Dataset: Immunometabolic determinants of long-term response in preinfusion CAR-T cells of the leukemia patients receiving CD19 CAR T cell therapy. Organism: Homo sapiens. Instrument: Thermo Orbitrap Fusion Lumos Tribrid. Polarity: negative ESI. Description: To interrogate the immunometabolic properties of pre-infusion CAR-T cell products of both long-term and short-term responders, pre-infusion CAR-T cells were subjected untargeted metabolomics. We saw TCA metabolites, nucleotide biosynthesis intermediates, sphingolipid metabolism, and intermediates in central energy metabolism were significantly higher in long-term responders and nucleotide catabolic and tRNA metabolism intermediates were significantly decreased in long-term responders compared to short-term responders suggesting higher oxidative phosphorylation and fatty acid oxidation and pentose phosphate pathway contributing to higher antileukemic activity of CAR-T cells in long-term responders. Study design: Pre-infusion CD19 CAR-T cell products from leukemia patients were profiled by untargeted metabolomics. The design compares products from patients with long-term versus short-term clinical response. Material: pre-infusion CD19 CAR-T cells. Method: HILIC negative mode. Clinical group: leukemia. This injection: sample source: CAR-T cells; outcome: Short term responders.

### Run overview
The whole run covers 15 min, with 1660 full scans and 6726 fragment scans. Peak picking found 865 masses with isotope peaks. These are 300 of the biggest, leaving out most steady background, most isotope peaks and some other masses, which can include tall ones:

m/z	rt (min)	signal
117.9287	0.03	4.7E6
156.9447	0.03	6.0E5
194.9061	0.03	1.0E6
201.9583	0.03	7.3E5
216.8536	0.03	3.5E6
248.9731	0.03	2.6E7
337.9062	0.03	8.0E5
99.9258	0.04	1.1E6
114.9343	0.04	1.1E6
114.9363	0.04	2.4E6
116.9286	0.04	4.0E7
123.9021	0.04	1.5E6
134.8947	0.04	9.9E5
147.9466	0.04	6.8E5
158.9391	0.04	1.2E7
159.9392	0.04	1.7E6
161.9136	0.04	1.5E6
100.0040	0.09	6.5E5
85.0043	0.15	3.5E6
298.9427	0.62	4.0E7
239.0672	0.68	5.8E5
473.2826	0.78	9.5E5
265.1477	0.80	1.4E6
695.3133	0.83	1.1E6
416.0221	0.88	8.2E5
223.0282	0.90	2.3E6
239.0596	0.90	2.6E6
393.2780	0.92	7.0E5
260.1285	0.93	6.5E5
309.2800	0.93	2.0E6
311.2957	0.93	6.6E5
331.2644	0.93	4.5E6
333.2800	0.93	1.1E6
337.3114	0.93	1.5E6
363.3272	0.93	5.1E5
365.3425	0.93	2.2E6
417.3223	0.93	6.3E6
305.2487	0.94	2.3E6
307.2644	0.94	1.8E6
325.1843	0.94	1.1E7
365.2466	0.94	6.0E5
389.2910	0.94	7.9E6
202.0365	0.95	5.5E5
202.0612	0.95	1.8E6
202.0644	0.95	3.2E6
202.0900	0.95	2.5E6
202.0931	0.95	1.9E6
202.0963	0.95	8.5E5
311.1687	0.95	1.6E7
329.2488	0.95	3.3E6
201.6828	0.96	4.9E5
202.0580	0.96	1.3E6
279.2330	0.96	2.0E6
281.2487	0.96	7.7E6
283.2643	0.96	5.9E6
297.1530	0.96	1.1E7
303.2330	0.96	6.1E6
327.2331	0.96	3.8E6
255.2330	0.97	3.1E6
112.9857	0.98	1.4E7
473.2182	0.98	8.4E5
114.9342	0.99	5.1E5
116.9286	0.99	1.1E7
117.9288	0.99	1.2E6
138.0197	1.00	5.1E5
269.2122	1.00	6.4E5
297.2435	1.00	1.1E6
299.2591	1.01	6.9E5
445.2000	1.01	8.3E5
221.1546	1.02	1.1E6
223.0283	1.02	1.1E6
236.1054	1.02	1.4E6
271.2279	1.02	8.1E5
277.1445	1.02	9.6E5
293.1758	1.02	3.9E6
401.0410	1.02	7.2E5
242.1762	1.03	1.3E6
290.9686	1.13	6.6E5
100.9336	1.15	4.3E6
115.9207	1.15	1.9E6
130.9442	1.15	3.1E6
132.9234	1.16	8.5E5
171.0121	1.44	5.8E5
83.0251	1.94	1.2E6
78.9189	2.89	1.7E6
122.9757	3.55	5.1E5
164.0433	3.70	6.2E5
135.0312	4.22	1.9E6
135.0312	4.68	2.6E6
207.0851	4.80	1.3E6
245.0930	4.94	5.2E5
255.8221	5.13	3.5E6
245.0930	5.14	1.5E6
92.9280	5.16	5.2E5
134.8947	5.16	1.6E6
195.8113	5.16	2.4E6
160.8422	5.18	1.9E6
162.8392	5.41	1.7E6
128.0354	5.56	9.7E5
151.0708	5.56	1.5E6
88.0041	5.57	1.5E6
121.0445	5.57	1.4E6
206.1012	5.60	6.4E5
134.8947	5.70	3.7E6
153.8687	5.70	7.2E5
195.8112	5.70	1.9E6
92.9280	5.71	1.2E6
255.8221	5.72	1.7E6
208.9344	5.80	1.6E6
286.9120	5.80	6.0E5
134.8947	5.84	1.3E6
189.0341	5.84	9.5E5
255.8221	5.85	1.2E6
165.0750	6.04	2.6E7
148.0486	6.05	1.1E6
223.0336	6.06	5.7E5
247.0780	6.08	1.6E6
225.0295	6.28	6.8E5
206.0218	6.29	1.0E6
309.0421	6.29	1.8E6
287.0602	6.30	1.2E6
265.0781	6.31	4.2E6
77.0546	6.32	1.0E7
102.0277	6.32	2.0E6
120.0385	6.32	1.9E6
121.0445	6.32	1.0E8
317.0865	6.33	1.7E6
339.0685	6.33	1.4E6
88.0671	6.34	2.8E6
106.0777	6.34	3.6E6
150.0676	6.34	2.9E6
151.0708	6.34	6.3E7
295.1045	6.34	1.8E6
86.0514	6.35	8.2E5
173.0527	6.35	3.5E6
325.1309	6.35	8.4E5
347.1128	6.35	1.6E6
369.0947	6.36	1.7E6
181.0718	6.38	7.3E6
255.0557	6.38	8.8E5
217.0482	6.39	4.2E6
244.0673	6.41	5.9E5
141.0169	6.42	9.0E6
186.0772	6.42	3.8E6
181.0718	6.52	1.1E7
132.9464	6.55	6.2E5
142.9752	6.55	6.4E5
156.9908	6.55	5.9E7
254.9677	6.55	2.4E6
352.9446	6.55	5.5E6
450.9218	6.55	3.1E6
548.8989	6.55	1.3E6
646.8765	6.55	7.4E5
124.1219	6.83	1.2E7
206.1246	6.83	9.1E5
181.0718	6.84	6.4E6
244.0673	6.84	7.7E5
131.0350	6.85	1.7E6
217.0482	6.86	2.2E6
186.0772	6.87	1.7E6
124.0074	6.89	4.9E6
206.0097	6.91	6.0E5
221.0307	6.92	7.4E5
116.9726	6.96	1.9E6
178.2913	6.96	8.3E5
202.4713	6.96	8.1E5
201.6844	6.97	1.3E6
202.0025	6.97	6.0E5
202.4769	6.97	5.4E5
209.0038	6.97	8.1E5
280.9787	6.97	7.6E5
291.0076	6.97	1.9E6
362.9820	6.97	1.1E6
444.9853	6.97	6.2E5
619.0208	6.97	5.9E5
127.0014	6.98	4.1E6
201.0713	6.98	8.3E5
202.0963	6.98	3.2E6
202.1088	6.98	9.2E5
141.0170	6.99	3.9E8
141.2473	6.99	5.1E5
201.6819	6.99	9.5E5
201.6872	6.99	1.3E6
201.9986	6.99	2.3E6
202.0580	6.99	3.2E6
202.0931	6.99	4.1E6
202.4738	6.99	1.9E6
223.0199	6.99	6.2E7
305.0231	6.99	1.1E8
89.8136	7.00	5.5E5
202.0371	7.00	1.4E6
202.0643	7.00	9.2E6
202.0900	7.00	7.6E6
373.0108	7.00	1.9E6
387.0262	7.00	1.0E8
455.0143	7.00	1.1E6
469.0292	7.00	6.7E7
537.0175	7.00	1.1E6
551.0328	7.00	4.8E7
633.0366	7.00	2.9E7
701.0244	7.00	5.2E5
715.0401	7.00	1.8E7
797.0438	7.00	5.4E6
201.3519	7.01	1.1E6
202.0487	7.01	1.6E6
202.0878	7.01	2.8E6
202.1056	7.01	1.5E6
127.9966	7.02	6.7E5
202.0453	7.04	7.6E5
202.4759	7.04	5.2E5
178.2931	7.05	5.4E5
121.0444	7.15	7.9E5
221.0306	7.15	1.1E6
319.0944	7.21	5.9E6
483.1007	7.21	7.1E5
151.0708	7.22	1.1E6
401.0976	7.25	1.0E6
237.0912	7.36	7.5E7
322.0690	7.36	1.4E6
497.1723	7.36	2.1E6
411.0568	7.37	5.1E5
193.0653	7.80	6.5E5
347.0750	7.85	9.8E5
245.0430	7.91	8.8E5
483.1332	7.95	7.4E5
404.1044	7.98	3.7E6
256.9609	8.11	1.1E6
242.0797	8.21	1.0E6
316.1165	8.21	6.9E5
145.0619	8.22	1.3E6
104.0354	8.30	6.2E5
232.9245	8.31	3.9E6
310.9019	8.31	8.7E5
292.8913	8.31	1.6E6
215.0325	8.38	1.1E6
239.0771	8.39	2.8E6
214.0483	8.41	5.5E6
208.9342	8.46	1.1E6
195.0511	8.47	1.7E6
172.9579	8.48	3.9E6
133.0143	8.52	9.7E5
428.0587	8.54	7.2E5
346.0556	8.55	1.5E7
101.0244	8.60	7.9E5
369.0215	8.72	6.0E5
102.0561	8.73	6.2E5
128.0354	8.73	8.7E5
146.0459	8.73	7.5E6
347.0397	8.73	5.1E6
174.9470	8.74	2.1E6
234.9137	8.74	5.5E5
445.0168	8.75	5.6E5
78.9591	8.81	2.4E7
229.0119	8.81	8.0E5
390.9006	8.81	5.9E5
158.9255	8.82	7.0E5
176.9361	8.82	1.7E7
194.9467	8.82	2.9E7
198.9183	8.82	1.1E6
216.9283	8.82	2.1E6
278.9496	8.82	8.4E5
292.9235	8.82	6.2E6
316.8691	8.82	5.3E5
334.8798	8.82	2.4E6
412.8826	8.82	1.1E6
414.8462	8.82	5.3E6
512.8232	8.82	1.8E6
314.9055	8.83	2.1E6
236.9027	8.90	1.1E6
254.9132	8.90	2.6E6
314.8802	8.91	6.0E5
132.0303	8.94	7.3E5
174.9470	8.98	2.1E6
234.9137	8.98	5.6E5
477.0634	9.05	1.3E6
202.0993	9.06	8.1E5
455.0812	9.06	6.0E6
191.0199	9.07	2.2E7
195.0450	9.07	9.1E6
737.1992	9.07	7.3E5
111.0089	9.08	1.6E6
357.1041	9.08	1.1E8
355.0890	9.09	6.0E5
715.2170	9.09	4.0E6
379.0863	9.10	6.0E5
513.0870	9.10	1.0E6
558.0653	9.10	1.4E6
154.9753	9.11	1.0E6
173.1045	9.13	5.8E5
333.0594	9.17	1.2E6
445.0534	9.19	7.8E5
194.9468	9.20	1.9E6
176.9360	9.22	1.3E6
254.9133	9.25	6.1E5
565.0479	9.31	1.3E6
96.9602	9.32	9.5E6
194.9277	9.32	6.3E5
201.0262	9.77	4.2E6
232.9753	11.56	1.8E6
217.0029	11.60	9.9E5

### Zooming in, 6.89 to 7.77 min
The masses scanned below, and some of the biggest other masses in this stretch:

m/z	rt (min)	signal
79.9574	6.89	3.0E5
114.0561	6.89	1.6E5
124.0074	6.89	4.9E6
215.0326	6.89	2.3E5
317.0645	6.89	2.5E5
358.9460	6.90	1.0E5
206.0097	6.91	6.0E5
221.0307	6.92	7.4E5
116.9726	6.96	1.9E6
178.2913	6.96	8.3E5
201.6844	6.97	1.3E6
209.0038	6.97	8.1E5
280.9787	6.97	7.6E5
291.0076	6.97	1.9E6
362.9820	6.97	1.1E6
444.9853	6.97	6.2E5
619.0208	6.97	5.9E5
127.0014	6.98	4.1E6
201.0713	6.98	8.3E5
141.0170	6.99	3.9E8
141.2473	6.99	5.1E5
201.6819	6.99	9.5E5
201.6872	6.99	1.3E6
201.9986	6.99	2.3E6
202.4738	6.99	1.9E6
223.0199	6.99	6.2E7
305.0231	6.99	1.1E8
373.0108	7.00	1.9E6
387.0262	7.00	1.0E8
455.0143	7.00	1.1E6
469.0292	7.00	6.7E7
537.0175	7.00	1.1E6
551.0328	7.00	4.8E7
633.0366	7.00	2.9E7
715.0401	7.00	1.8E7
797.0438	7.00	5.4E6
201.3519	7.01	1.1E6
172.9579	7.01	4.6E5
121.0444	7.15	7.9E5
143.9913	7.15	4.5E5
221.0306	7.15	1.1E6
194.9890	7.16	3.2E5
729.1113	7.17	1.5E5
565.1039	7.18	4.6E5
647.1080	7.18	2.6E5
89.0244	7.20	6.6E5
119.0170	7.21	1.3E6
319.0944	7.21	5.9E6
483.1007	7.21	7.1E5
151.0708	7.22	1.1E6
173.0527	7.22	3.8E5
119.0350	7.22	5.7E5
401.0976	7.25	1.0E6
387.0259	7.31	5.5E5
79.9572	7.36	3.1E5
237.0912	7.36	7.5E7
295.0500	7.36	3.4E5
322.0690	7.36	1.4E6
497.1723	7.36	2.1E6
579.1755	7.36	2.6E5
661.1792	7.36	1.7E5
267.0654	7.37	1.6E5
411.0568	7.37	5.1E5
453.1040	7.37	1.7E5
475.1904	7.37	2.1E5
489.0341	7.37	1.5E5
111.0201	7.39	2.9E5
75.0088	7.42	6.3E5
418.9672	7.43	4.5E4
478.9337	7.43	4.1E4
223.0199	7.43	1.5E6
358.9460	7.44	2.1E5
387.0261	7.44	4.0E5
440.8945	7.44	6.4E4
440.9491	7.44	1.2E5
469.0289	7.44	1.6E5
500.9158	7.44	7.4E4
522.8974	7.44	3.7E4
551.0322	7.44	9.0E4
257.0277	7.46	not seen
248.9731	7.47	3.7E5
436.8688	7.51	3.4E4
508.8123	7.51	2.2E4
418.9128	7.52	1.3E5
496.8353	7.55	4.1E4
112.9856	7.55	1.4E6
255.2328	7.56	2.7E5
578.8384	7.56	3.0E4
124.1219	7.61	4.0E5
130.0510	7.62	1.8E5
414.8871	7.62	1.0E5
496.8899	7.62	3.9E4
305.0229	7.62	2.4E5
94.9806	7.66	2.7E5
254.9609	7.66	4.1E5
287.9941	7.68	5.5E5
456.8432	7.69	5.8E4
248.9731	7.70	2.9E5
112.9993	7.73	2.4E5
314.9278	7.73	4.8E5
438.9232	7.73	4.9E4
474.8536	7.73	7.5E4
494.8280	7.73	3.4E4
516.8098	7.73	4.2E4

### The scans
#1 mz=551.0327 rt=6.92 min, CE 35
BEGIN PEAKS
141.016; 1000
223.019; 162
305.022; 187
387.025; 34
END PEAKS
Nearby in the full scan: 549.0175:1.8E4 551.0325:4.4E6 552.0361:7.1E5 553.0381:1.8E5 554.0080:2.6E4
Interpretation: Likely salt cluster ion: C14H21O14Na6-. Estimated probability 0.94.

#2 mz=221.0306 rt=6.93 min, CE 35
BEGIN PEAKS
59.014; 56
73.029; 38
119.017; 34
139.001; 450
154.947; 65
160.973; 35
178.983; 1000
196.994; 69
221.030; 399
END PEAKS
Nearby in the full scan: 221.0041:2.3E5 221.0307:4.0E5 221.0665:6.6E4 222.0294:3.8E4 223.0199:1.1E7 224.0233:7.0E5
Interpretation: Likely inorganic or metal-containing ion. This scan alone may not settle the call. Estimated probability 0.78.

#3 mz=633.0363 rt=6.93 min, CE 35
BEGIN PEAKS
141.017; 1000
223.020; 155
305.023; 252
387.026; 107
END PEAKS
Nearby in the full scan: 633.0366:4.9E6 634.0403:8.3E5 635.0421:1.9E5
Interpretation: Likely salt cluster ion: C16H24O16Na7-. Estimated probability 0.91.

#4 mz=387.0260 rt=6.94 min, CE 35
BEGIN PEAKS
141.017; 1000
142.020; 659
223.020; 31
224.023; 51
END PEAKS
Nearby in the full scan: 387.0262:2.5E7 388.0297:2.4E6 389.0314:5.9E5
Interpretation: Likely salt cluster ion: C10H15O10Na4-. Estimated probability 0.82.

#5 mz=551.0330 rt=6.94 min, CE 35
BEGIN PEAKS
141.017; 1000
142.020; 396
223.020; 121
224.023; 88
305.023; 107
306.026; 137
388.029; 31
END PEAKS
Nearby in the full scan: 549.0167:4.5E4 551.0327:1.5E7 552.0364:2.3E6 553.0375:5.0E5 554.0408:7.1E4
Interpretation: Likely salt cluster ion: C14H21O14Na6-. Estimated probability 0.70.

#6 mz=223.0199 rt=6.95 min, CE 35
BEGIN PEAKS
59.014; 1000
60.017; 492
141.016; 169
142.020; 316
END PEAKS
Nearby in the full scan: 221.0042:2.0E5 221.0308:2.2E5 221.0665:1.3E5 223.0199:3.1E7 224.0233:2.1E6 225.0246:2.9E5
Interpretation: Likely salt cluster ion: C6H9O6Na2-. Estimated probability 0.97.

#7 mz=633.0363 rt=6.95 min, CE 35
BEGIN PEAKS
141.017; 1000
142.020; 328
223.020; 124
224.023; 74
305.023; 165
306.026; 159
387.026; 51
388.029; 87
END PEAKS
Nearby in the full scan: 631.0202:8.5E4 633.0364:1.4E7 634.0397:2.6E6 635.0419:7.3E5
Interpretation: Likely salt cluster ion: C16H24O16Na7-. Estimated probability 0.75.

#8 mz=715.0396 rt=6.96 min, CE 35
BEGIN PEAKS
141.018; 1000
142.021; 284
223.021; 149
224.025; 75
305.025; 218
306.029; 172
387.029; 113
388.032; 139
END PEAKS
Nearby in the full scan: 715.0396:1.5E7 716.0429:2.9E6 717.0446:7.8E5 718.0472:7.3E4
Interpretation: Likely salt cluster ion: C18H27O18Na8-. Estimated probability 0.65.

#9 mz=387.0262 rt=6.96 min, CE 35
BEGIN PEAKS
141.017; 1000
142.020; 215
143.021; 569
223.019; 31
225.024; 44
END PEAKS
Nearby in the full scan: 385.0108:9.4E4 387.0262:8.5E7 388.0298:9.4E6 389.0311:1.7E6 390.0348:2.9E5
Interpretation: Likely salt cluster ion: C10H15O10Na4-. This scan alone may not settle the call. Estimated probability 0.77.

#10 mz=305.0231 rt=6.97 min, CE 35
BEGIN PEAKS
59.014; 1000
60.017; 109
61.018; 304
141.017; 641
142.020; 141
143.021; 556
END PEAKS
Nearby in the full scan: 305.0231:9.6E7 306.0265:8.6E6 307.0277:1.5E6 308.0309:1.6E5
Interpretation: Likely salt cluster ion: C8H12O8Na3-. Estimated probability 0.96.

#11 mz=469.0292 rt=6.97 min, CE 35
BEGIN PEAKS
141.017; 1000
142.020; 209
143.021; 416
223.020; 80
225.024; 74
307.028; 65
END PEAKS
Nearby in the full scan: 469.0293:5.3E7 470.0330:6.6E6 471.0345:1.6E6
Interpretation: Likely salt cluster ion: C12H18O12Na5-. Estimated probability 0.61.

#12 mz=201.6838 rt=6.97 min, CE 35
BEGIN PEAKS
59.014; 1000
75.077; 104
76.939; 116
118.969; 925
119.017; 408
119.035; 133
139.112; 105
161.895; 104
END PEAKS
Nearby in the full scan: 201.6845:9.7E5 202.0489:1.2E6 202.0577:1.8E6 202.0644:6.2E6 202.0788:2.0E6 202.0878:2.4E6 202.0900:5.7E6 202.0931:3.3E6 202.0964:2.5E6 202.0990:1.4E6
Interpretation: Formula: undetermined. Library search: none. The spectrum may be mixed.

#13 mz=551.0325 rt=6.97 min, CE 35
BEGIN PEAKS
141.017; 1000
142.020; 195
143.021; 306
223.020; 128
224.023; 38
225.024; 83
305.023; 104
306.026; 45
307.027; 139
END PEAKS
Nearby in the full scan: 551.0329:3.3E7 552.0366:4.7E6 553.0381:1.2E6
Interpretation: Likely salt cluster ion: C14H21O14Na6-. Estimated probability 0.70.

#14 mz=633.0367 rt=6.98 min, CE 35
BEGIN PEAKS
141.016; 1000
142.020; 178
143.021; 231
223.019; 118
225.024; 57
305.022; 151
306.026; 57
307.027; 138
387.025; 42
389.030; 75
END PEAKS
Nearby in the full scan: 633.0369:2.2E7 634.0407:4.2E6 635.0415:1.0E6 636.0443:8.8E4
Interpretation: Likely salt cluster ion: C16H24O16Na7-. Estimated probability 0.75.

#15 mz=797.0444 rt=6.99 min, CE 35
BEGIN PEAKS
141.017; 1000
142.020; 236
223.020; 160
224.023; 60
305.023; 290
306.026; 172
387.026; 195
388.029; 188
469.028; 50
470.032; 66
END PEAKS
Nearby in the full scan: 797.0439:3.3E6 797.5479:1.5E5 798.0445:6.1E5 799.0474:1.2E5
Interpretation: Likely salt cluster ion: C20H30O20Na9-. Estimated probability 0.54.

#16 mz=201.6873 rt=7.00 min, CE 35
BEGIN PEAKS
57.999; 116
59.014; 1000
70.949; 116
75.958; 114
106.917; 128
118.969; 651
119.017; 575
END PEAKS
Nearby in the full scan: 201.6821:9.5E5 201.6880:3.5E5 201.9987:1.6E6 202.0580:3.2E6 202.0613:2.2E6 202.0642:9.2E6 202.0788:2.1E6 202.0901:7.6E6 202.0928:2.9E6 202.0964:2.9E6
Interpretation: Likely multiply charged ion. This ion alone may not settle the call. Estimated probability 0.90. The spectrum may be mixed.

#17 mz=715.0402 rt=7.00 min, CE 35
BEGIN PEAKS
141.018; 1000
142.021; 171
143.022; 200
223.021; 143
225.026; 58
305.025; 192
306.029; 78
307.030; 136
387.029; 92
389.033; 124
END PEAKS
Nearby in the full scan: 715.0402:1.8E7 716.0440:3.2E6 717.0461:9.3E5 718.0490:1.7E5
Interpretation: Likely salt cluster ion: C18H27O18Na8-. Estimated probability 0.65.

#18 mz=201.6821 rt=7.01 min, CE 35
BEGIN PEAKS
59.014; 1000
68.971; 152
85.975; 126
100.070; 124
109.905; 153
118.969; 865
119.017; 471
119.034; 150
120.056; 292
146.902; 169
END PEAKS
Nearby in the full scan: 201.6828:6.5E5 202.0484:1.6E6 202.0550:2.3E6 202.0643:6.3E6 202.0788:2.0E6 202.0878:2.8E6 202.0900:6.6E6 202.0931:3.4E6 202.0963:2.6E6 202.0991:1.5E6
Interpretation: Formula: undetermined. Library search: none. The spectrum may be mixed.

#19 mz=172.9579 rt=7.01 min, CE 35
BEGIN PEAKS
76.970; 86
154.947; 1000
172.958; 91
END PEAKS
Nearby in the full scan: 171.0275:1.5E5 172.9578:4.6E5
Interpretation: Likely inorganic or metal-containing ion. Estimated probability 0.80.

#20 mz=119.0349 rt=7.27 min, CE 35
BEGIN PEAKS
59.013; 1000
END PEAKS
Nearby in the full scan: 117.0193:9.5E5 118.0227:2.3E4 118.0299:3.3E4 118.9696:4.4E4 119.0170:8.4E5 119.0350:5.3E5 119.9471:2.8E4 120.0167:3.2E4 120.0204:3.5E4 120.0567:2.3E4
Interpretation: Mass differences fit C2H4O2 to 59.013. Composition C4H7O4-; not identified further. This scan alone may not settle the call. Estimated probability 0.98. The spectrum may be mixed.

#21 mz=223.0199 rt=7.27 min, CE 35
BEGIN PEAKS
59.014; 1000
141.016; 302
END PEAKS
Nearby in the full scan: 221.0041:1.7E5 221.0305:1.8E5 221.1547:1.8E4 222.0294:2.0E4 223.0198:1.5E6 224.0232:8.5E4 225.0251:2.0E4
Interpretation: Likely salt cluster ion: C6H9O6Na2-. Estimated probability 0.97.

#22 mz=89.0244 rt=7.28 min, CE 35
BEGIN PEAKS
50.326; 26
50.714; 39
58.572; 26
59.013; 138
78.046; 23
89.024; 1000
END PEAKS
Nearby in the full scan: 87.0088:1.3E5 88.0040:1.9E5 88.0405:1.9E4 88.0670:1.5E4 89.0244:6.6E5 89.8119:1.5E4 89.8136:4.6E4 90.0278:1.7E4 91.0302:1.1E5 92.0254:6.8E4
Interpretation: Mass differences fit CH2O to 59.013. Likely formula C3H6O3 ([M-H]-, ion C3H5O3-). This scan alone may not settle the call. Estimated probability 0.84.
Ranked candidates for C3H6O3 [M-H]-:
  0.25 2-methyloxirane-2,3-diol, CC1(O)OC1O
  0.09 cyclopropane-1,1,2-triol, OC1CC1(O)O
  0.09 Dihydroxyacetone, O=C(CO)CO
  0.07 Methoxyacetic acid, COCC(=O)O
  0.50 other

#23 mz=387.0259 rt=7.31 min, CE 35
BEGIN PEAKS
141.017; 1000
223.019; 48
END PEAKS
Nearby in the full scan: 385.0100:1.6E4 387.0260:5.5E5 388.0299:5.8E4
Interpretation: Likely salt cluster ion: C10H15O10Na4-. Estimated probability 0.79.

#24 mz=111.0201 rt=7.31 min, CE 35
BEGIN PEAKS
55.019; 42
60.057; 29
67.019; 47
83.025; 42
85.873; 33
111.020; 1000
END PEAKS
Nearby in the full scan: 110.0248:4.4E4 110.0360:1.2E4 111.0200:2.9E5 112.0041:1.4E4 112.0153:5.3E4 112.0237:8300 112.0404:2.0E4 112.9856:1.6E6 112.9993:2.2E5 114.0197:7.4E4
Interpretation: Mass differences fit CO to 83.025. Likely formula C4H4N2O2 ([M-H]-, ion C4H3N2O2-).

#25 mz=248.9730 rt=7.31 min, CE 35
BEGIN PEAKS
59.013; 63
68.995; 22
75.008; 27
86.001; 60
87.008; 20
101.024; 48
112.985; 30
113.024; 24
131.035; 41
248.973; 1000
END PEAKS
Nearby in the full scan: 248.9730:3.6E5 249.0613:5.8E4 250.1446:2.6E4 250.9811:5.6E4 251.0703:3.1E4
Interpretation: Tentative composition C9H7Cl2O4-. This scan alone may not settle the call. Estimated probability 0.87.

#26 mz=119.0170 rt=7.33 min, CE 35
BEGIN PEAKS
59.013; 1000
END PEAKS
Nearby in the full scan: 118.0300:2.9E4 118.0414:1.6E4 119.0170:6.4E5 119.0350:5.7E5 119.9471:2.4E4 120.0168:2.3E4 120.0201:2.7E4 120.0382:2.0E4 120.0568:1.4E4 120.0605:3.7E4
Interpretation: Likely formula C4H8O2S ([M-H]-, ion C4H7O2S-). This scan alone may not settle the call. Estimated probability 0.83.
Ranked candidates for C4H8O2S [M-H]-:
  0.25 3-(Methylthio)propionic acid, CSCCC(=O)O
  0.03 2-sulfanylethyl acetate, CC(=O)OCCS
  0.72 other

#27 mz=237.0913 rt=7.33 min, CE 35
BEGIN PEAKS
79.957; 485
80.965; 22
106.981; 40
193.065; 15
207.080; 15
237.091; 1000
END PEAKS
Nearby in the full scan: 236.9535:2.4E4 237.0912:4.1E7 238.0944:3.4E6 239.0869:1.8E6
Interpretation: Peaks explained: 106.981 C2H3O3S-, 80.965 HO3S-. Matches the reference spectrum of 4-(2-Hydroxyethyl)-1-piperazineethanesulfonic acid. Formula C8H18N2O4S, ion [M-H]-, structure O=S(=O)(O)CCN1CCN(CCO)CC1.

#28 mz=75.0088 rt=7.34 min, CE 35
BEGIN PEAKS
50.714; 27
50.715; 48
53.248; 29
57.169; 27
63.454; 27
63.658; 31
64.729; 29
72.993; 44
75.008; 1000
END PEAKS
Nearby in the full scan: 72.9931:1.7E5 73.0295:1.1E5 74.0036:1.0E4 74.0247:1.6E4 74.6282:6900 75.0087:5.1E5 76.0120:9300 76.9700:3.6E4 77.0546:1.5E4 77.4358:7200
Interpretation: Composition C2H3O3-; not identified further. This scan alone may not settle the call.

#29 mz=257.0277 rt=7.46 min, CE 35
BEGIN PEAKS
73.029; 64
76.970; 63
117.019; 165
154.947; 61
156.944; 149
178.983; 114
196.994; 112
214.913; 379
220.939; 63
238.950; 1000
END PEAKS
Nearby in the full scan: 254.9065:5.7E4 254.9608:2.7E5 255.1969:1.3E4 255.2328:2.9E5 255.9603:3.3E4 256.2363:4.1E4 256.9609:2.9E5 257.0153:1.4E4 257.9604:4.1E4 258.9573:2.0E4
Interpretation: Likely inorganic or metal-containing ion. Estimated probability 0.65.

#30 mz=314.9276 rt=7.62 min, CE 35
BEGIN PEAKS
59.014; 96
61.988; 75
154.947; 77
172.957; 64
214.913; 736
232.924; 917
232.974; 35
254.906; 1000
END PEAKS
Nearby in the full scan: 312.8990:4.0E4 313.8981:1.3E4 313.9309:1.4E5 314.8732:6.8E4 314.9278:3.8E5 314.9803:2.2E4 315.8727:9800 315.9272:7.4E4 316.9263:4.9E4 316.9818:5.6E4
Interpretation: Likely inorganic or metal-containing ion. Estimated probability 0.80.

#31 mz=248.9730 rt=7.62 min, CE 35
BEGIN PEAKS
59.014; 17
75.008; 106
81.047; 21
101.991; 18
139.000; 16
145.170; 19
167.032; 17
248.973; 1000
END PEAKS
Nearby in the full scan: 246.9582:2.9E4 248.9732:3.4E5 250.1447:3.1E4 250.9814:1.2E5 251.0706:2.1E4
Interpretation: Fragments: 75.008 C2H3O3-, 59.014 C2H3O2-. Likely formula C9H8Cl2O4 ([M-H]-, ion C9H7Cl2O4-). Estimated probability 0.73.
Ranked candidates for C9H8Cl2O4 [M-H]-:
  0.14 O=C(O)COCc1c(Cl)ccc(O)c1Cl (in silico)
  0.03 3-(2,6-dichlorophenyl)-2,3-dihydroxypropanoic acid, O=C(O)C(O)C(O)c1c(Cl)cccc1Cl
  0.83 other

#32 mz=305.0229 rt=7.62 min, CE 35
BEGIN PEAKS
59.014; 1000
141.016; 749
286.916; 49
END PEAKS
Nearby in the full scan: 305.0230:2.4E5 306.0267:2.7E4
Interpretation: Likely salt cluster ion: C8H12O8Na3-. Estimated probability 0.97.

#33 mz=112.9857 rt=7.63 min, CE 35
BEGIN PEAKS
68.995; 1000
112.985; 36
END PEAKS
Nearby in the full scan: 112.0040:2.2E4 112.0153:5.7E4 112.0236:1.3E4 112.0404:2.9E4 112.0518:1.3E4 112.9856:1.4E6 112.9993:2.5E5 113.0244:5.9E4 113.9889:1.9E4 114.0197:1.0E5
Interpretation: Mass differences fit CO2 to 68.995. Likely Trifluoroacetic acid, O=C(O)C(F)(F)F (C2HF3O2, [M-H]-). This scan alone may not settle the call. Estimated probability 0.77.
Ranked candidates for C2HF3O2 [M-H]-:
  0.77 Trifluoroacetic acid, O=C(O)C(F)(F)F
  0.23 other

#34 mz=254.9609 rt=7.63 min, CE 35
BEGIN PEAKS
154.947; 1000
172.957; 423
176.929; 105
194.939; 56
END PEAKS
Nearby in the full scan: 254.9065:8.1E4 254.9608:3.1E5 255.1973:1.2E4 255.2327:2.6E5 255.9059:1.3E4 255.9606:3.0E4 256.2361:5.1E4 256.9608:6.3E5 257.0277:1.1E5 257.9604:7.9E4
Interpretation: Likely inorganic or metal-containing ion. Estimated probability 0.80. The spectrum may be mixed.

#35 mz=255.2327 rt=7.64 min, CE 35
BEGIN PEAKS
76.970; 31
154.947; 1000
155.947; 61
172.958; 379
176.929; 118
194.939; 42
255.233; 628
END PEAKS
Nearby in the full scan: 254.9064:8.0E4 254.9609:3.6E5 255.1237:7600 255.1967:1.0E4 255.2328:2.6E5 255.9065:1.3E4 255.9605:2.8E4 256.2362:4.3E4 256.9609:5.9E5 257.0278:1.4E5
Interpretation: Tentative composition C16H31O2-. Much of the strong signal is not assigned to this ion. The spectrum may be mixed.

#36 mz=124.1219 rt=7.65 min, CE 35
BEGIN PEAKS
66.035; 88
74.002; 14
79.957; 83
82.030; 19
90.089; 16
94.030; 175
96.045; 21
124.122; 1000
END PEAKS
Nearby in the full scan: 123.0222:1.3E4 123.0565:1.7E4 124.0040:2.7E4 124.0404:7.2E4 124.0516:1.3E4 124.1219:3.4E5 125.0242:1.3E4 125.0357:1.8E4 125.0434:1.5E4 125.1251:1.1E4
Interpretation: Formula: undetermined. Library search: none.

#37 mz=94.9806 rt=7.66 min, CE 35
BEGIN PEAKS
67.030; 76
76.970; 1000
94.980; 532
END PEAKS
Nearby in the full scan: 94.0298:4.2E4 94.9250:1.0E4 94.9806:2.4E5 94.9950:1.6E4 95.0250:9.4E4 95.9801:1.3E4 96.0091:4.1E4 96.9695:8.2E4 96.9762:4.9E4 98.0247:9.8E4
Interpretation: Likely inorganic or metal-containing ion. This scan alone may not settle the call. Estimated probability 0.78.

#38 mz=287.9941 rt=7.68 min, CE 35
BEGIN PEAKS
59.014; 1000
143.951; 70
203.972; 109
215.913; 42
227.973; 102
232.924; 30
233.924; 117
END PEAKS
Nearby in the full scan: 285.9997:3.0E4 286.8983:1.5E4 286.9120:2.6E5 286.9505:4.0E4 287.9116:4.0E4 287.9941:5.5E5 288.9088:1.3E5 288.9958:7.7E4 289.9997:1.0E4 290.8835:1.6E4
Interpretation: Mass differences fit C2H4O2 to 227.973. Small ions: 59.014 C2H3O2-. Ranked ion formulas (unconfirmed): C8H8N3O5P2- 0.14. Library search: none.

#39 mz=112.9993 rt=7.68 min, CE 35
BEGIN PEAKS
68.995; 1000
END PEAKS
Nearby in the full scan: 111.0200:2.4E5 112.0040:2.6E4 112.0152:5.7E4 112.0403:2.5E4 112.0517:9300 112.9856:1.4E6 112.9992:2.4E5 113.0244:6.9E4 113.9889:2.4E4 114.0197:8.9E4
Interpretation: Tentative composition C3HN2O3-. This scan alone may not settle the call. Much of the strong signal is not assigned to this ion. The spectrum may be mixed.

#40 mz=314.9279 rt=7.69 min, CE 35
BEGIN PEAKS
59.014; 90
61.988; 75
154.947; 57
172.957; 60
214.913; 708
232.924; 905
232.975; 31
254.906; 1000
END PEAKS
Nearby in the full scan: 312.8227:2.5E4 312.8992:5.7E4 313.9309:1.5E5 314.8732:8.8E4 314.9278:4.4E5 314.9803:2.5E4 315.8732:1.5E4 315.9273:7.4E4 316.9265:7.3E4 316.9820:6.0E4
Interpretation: Likely inorganic or metal-containing ion. Estimated probability 0.80.

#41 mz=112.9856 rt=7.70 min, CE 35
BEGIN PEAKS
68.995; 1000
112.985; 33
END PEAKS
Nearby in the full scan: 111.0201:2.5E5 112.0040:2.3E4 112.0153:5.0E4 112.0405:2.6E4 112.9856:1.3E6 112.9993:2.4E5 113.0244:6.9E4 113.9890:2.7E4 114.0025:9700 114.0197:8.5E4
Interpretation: Mass differences fit CO2 to 68.995. Likely Trifluoroacetic acid, O=C(O)C(F)(F)F (C2HF3O2, [M-H]-). Estimated probability 0.77. Likely class: Carboxylic acids and derivatives. This scan alone may not settle the call.
Ranked candidates for C2HF3O2 [M-H]-:
  0.77 Trifluoroacetic acid, O=C(O)C(F)(F)F
  0.23 other

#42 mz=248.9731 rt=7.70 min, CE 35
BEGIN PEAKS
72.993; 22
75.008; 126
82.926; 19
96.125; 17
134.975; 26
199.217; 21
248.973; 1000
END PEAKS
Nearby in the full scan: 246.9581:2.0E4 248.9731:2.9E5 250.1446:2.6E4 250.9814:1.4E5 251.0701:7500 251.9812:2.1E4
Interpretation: Tentative composition C9H7Cl2O4-. This scan alone may not settle the call. Estimated probability 0.70.

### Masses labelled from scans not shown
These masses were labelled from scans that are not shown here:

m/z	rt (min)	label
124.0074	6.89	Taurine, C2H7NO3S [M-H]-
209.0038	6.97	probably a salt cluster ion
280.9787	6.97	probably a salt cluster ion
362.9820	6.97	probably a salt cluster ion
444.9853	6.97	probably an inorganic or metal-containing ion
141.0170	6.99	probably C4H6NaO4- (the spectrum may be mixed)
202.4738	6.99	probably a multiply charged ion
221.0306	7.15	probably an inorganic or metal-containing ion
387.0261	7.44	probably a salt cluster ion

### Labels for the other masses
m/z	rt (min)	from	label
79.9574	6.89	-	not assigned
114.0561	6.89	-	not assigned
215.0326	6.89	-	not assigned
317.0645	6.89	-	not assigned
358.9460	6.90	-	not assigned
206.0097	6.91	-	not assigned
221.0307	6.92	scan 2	probably an inorganic or metal-containing ion
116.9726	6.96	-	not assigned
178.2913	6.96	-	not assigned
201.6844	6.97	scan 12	not assigned
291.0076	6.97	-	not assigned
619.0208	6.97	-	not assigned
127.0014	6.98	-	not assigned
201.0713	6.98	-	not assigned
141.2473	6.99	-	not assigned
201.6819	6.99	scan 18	not assigned
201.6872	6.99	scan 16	probably a multiply charged ion
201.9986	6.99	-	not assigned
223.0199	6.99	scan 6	probably a salt cluster ion
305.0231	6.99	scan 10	probably a salt cluster ion
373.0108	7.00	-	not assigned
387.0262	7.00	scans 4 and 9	probably a salt cluster ion
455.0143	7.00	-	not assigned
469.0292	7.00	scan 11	probably a salt cluster ion
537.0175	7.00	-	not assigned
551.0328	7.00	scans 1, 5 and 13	probably a salt cluster ion
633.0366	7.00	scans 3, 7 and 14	probably a salt cluster ion
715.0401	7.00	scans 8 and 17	probably a salt cluster ion
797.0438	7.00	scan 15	probably a salt cluster ion
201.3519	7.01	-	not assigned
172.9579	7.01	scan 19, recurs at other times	probably an inorganic or metal-containing ion (perhaps background, or a peak's tail)
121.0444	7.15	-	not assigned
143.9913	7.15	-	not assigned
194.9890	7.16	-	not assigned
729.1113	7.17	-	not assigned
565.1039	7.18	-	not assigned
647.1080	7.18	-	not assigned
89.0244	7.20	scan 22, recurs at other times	probably C3H6O3 [M-H]- (perhaps background, or a peak's tail)
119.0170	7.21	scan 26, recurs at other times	probably C4H8O2S [M-H]- (perhaps background, or a peak's tail)
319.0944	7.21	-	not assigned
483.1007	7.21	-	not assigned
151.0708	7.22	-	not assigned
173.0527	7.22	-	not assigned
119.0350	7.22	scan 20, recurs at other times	probably C4H7O4- (the spectrum may be mixed) (perhaps background, or a peak's tail)
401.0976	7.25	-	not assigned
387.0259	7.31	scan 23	probably a salt cluster ion
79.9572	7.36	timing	probably an in-source fragment of the molecule that gives 237.0912 (C8H18N2O4S), usually a lab contaminant
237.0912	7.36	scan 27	putatively 4-(2-Hydroxyethyl)-1-piperazineethanesulfonic acid, C8H18N2O4S [M-H]-, usually a lab contaminant
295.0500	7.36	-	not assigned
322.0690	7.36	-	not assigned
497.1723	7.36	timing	probably [2M+Na-2H]- of the molecule that gives 237.0912 (C8H18N2O4S), usually a lab contaminant
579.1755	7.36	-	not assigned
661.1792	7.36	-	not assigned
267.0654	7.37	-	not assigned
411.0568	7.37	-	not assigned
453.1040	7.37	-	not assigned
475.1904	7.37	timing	probably [2M-H]- of the molecule that gives 237.0912 (C8H18N2O4S), usually a lab contaminant
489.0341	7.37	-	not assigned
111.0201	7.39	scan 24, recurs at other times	probably C4H4N2O2 [M-H]- (perhaps background, or a peak's tail)
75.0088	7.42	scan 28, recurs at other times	probably C2H3O3- (perhaps background, or a peak's tail)
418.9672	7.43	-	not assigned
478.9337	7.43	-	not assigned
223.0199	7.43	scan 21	probably a salt cluster ion
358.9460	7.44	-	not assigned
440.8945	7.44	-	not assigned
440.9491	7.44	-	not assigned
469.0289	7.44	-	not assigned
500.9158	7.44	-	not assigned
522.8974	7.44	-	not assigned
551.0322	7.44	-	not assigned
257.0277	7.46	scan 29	probably an inorganic or metal-containing ion (not in the survey scan, so doubtful)
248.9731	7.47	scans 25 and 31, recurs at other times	probably C9H8Cl2O4 [M-H]- (perhaps background, or a peak's tail)
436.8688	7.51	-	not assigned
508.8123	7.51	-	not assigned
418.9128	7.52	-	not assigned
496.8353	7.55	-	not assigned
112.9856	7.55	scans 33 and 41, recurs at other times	likely Trifluoroacetic acid, C2HF3O2 [M-H]-, usually a lab contaminant (perhaps background, or a peak's tail)
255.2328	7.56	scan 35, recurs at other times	tentatively C16H31O2- (the spectrum may be mixed) (perhaps background, or a peak's tail)
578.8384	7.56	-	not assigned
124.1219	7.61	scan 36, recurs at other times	not assigned (perhaps background, or a peak's tail)
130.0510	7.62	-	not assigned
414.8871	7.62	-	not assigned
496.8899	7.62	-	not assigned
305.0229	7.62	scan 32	probably a salt cluster ion
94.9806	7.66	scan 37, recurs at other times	probably an inorganic or metal-containing ion (perhaps background, or a peak's tail)
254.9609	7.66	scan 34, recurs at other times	probably an inorganic or metal-containing ion (perhaps background, or a peak's tail)
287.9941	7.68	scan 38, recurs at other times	not assigned (perhaps background, or a peak's tail)
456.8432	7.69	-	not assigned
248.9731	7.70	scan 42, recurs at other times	tentatively C9H7Cl2O4- (perhaps background, or a peak's tail)
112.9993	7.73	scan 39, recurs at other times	tentatively C3HN2O3- (the spectrum may be mixed) (perhaps background, or a peak's tail)
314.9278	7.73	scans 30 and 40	probably an inorganic or metal-containing ion
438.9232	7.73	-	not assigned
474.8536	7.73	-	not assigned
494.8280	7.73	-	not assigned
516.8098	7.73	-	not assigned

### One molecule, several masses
- At 7.36 min, 4 masses probably come from one molecule, putatively 4-(2-Hydroxyethyl)-1-piperazineethanesulfonic acid (C8H18N2O4S), usually a lab contaminant: 237.0912 [M-H]-, 475.1904 [2M-H]-, 497.1723 [2M+Na-2H]- and 79.9572 fragment.